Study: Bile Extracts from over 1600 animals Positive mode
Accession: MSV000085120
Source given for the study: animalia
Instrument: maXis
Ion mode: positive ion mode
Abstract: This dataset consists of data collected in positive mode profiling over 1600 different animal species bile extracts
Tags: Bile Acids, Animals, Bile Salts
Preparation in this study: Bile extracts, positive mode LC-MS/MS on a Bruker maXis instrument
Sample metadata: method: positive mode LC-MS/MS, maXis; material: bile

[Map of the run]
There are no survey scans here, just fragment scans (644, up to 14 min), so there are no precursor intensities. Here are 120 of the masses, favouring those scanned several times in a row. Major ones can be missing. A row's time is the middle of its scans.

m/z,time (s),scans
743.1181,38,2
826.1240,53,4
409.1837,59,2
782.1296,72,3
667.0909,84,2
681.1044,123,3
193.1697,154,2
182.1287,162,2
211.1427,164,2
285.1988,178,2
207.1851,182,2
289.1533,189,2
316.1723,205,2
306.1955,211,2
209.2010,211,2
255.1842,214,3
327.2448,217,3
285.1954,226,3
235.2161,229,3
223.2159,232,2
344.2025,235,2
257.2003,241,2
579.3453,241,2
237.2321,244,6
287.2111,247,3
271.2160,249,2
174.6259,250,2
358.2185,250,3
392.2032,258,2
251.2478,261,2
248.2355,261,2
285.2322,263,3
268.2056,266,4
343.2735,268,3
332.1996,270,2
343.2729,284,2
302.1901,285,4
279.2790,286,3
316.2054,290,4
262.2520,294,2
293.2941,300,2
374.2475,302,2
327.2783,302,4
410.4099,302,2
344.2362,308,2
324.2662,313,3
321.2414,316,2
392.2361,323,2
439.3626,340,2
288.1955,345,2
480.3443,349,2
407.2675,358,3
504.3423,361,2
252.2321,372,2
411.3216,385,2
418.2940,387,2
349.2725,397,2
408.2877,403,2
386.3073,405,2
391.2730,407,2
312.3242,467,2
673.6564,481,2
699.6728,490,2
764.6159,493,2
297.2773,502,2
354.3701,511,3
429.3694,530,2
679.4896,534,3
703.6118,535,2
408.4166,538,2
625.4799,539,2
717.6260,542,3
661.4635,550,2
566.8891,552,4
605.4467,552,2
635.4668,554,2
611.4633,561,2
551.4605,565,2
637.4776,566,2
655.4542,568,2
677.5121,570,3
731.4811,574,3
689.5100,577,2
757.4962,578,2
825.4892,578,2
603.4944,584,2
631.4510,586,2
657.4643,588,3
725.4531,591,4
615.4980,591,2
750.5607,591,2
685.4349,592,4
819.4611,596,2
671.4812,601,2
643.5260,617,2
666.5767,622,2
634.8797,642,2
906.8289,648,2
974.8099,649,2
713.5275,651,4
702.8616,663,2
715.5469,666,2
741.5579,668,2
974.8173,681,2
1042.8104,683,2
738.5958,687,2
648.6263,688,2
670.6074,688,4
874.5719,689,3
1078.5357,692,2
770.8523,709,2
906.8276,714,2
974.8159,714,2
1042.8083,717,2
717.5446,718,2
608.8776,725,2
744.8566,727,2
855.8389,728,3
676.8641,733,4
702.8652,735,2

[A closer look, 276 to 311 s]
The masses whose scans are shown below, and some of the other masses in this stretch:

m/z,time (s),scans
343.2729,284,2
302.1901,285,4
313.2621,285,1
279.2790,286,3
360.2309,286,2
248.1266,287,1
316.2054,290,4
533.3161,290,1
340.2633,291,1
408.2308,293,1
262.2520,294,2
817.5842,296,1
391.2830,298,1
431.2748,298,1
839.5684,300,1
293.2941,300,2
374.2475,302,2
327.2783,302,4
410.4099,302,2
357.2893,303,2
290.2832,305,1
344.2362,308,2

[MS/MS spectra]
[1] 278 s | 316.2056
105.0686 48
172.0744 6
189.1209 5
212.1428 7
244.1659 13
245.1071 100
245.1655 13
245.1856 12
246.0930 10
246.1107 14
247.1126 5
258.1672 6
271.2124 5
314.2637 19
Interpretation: Tentative composition C23H26N+. Some main peaks are unassigned, so the spectrum may be mixed.

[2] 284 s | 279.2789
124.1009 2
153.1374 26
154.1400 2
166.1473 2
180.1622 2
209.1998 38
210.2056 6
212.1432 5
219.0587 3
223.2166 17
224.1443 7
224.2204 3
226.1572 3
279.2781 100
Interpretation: Tentative composition C18H35N2+. (p = 0.81).
Ranked candidates: 1-butyl-2-hexyl-3-pentylimidazol-3-ium, CCCCCCc1n(CCCC)cc[n+]1CCCCC as [M]+: 0.18; 2,4,5-tripentyl-1H-imidazole, CCCCCc1nc(CCCCC)c(CCCCC)[nH]1 as [M+H]+: 0.03; something else: 0.79
Annotated peaks: 153.1374 C9H17N2+; 209.1998 C13H25N2+ loss of C5H10; 223.2166 C14H27N2+ loss of C4H8; 279.2781 precursor

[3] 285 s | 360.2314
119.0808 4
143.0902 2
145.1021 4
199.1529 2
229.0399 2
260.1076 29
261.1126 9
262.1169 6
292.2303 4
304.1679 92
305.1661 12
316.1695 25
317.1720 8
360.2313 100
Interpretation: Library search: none. Candidate ion formulas, none certain: C25H30NO+ 0.88. Assuming C25H30NO+: peaks explained: 316.1695 C22H22NO+, 304.1679 C21H22NO+, 260.1076 C18H14NO+, 145.1021 C11H13+. Neutral losses: C4H8 to 304.1679.

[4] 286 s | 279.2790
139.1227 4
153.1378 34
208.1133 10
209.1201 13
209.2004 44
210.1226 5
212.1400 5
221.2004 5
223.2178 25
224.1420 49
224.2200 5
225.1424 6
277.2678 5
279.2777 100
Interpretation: Tentative composition C18H35N2+. (p = 0.81).
Ranked candidates: 1-butyl-2-hexyl-3-pentylimidazol-3-ium, CCCCCCc1n(CCCC)cc[n+]1CCCCC as [M]+: 0.18; 2,4,5-tripentyl-1H-imidazole, CCCCCc1nc(CCCCC)c(CCCCC)[nH]1 as [M+H]+: 0.03; something else: 0.79
Annotated peaks: 139.1227 C8H15N2+; 153.1378 C9H17N2+; 209.2004 C13H25N2+ loss of C5H10; 221.2004 C14H25N2+ loss of C4H10; 223.2178 C14H27N2+ loss of C4H8; 279.2777 precursor

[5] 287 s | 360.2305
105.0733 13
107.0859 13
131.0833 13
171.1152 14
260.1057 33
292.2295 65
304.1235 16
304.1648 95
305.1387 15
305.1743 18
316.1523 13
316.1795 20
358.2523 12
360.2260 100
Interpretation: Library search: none. Formula: undetermined. Fragments with one fitting formula: 107.0859 C8H11+.

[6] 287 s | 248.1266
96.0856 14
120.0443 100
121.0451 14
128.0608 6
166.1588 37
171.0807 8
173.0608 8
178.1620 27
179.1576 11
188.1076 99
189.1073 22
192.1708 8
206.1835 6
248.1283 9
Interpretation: Tentative composition C14H18NO3+. (p = 0.66).
Annotated peaks: 120.0443 C7H6NO+; 171.0807 C12H11O+ loss of C2H7NO2; 173.0608 C11H9O2+ loss of C3H9NO; 188.1076 C12H14NO+ loss of C2H4O2; 248.1283 precursor

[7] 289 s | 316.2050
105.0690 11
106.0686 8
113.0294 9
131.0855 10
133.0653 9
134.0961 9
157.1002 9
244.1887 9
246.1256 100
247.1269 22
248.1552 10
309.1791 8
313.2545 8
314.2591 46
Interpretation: Tentative composition C23H26N+. (p = 0.66).
Annotated peaks: 105.0690 C8H9+; 131.0855 C10H11+; 134.0961 C9H12N+; 157.1002 C12H13+; 246.1256 C18H16N+ loss of C5H10

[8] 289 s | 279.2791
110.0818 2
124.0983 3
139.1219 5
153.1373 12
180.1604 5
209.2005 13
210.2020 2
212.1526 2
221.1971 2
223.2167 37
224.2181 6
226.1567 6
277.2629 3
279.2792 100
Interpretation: Tentative composition C18H35N2+. (p = 0.81).
Ranked candidates: 1-butyl-2-hexyl-3-pentylimidazol-3-ium, CCCCCCc1n(CCCC)cc[n+]1CCCCC as [M]+: 0.18; 2,4,5-tripentyl-1H-imidazole, CCCCCc1nc(CCCCC)c(CCCCC)[nH]1 as [M+H]+: 0.03; something else: 0.79
Annotated peaks: 139.1219 C8H15N2+; 153.1373 C9H17N2+; 209.2005 C13H25N2+ loss of C5H10; 223.2167 C14H27N2+ loss of C4H8; 279.2792 precursor

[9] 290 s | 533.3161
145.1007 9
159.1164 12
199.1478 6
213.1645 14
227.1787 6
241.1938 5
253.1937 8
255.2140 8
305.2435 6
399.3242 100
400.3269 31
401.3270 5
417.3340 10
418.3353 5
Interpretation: Composition C27H49O8S+; not identified further. Some main peaks are unassigned, so the spectrum may be mixed.

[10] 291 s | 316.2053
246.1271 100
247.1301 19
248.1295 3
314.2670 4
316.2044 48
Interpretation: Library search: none. Candidate ion formulas, none certain: C23H26N+ 0.72.

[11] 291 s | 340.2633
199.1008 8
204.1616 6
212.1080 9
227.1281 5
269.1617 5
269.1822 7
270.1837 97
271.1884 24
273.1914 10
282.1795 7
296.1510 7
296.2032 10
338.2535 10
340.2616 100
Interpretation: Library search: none. Candidate ion formulas, none certain: C23H34NO+ 0.47.

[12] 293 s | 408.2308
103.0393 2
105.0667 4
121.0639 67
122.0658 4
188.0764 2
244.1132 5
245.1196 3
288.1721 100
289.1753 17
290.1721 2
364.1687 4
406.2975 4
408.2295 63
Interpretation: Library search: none. Candidate ion formulas, none certain: C21H34N3O3S+ 0.14.

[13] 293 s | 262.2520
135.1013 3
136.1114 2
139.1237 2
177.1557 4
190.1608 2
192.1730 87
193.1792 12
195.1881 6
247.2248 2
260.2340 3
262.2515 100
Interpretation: Tentative composition C18H32N+. This ion alone may not settle the call. (p = 0.79).
Annotated peaks: 192.1730 C13H22N+ loss of C5H10; 262.2515 precursor

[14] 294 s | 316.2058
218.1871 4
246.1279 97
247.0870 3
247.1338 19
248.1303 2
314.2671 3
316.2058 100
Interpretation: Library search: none. Candidate ion formulas, none certain: C23H26N+ 0.77.

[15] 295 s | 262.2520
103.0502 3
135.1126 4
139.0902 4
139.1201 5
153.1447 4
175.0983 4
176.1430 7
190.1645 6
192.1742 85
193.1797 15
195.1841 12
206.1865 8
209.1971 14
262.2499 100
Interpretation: Tentative composition C18H32N+. (p = 0.57).
Annotated peaks: 176.1430 C12H18N+ loss of C6H14; 192.1742 C13H22N+ loss of C5H10; 262.2499 precursor

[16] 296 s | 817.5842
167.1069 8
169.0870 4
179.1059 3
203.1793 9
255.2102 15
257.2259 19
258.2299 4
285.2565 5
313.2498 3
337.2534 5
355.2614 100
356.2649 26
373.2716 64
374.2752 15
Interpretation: Composition C48H81O10+; not identified further. (p = 1.00).
Annotated peaks: 167.1069 C10H15O2+; 203.1793 C15H23+; 255.2102 C19H27+; 257.2259 C19H29+; 285.2565 C21H33+; 337.2534 C24H33O+; 355.2614 C24H35O2+; 373.2716 C24H37O3+

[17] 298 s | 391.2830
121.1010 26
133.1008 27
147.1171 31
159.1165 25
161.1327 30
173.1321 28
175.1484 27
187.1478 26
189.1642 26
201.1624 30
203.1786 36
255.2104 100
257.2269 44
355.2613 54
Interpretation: Ion C24H39O4+, likely [M+H]+ of C24H38O4; structure open. (p = 0.83).
Ranked candidates: Haemulcholate, CC(C(O)CC(=O)O)C1CCC2C3C(O)CC4CC(O)CCC4(C)C3CCC12C as [M+H-H2O]+: 0.19; CC(C(O)CC(=O)O)C1CCC2C3C(O)C=C4CCCCC4(C)C3CCC12C as [M+H]+: 0.09; CC12CCC(O)CC1CC(O)C1C2CCC2(C)C1CCC2C1(C)CC1C(=O)O as [M+H]+: 0.04; something else: 0.68
Annotated peaks: 121.1010 C9H13+; 133.1008 C10H13+; 147.1171 C11H15+; 159.1165 C12H15+; 161.1327 C12H17+; 173.1321 C13H17+; 175.1484 C13H19+; 187.1478 C14H19+; 189.1642 C14H21+; 201.1624 C15H21+; 203.1786 C15H23+; 255.2104 C19H27+; 257.2269 C19H29+; 355.2613 C24H35O2+ loss of 2 H2O

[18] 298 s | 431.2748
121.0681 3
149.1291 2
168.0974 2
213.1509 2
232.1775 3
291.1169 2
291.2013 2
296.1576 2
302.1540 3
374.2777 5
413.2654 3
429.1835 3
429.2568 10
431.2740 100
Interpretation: Tentative composition C24H40NaO5+. This scan alone may not settle the call.

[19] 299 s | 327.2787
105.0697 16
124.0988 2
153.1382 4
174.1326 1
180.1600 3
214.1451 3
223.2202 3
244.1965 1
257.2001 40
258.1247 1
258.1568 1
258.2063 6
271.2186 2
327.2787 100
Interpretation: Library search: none. Candidate ion formulas, none certain: C22H35N2+ 0.65. Assuming C22H35N2+: assigned product ions: 271.2186 C18H27N2+, 257.2001 C17H25N2+, 153.1382 C9H17N2+, 105.0697 C8H9+.

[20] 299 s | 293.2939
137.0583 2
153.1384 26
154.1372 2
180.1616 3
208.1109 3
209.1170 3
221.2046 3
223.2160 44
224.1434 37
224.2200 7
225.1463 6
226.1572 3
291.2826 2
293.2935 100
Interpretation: Ion C19H37N2+, likely [M]+ of C19H37N2; structure open. (p = 0.78).
Ranked candidates for C19H37N2 [M]+: 2-hexyl-1,3-dipentylimidazol-1-ium, CCCCCCc1n(CCCCC)cc[n+]1CCCCC: 0.46; 1-octyl-3-pentyl-2-propylimidazol-3-ium, CCCCCCCCn1cc[n+](CCCCC)c1CCC: 0.04; something else: 0.50
Annotated peaks: 153.1384 C9H17N2+; 223.2160 C14H27N2+ loss of C5H10; 293.2935 precursor

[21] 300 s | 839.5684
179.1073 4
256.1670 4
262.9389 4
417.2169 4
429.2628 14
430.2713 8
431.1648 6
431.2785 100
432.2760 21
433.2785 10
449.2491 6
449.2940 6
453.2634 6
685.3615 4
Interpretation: Composition C48H80NaO10+; not identified further. (p = 1.00)

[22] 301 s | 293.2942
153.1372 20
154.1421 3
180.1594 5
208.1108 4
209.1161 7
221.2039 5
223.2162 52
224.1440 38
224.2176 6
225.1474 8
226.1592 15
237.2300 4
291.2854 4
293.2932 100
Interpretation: Ion C19H37N2+, likely [M]+ of C19H37N2; structure open.

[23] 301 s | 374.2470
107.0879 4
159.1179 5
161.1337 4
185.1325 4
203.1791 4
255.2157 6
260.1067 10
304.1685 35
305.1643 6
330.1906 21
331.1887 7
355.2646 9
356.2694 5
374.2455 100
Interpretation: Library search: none. Formula: undetermined.

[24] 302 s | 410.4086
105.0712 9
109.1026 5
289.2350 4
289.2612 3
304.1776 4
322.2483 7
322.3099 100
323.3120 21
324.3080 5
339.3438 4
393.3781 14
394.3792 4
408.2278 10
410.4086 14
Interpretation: Ion C25H52N3O+, likely [M+H]+ of C25H51N3O; structure open. (p = 0.98).
Annotated peaks: 105.0712 C8H9+; 109.1026 C8H13+; 322.3099 C21H40NO+ loss of C4H12N2; 410.4086 precursor

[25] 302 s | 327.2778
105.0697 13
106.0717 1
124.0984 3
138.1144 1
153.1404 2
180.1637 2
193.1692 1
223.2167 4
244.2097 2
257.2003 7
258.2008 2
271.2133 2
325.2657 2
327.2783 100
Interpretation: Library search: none. Candidate ion formulas, none certain: C22H35N2+ 0.51. Assuming C22H35N2+: peaks explained: 257.2003 C17H25N2+, 223.2167 C14H27N2+, 193.1692 C12H21N2+, 105.0697 C8H9+.

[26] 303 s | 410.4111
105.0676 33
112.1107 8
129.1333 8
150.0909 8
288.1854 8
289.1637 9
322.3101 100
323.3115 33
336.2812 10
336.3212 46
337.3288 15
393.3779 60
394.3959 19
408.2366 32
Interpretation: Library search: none. Formula: undetermined. Fragments with one fitting formula: 112.1107 C7H14N+.

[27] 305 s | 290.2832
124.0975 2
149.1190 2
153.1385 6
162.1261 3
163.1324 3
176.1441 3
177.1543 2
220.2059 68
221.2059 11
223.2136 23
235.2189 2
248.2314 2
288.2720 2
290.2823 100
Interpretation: Tentative composition C20H36N+. (p = 0.80).
Annotated peaks: 162.1261 C11H16N+; 176.1441 C12H18N+; 220.2059 C15H26N+ loss of C5H10; 290.2823 precursor

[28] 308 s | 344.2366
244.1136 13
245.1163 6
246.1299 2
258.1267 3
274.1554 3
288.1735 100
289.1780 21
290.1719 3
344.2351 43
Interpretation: Tentative composition C25H30N+. (p = 0.70).
Annotated peaks: 244.1136 C18H14N+; 288.1735 C21H22N+ loss of C4H8; 344.2351 precursor

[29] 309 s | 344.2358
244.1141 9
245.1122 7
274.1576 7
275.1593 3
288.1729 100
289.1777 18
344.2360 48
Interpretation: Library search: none. Candidate ion formulas, none certain: C25H30N+ 0.84. Assuming C25H30N+: assigned ions: 288.1729 C21H22N+, 274.1576 C20H20N+, 244.1141 C18H14N+. Neutral losses: C4H8 to 288.1729.

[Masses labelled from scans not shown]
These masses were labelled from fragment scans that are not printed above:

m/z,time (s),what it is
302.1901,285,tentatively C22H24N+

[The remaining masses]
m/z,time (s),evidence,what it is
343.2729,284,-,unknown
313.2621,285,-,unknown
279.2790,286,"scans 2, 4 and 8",tentatively C18H35N2+
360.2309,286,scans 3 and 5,unknown
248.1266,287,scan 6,tentatively C14H18NO3+
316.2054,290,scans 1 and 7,tentatively C23H26N+ (the spectrum may be mixed)
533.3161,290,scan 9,probably C27H49O8S+ (the spectrum may be mixed)
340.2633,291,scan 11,unknown
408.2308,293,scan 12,unknown
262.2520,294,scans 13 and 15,tentatively C18H32N+
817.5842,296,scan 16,C48H81O10+
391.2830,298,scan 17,probably C24H38O4 [M+H]+
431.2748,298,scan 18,tentatively C24H40NaO5+
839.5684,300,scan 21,C48H80NaO10+
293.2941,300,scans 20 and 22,probably C19H37N2 [M]+
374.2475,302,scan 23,unknown
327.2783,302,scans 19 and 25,unknown
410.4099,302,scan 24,probably C25H51N3O [M+H]+
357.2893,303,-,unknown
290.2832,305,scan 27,tentatively C20H36N+
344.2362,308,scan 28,tentatively C25H30N+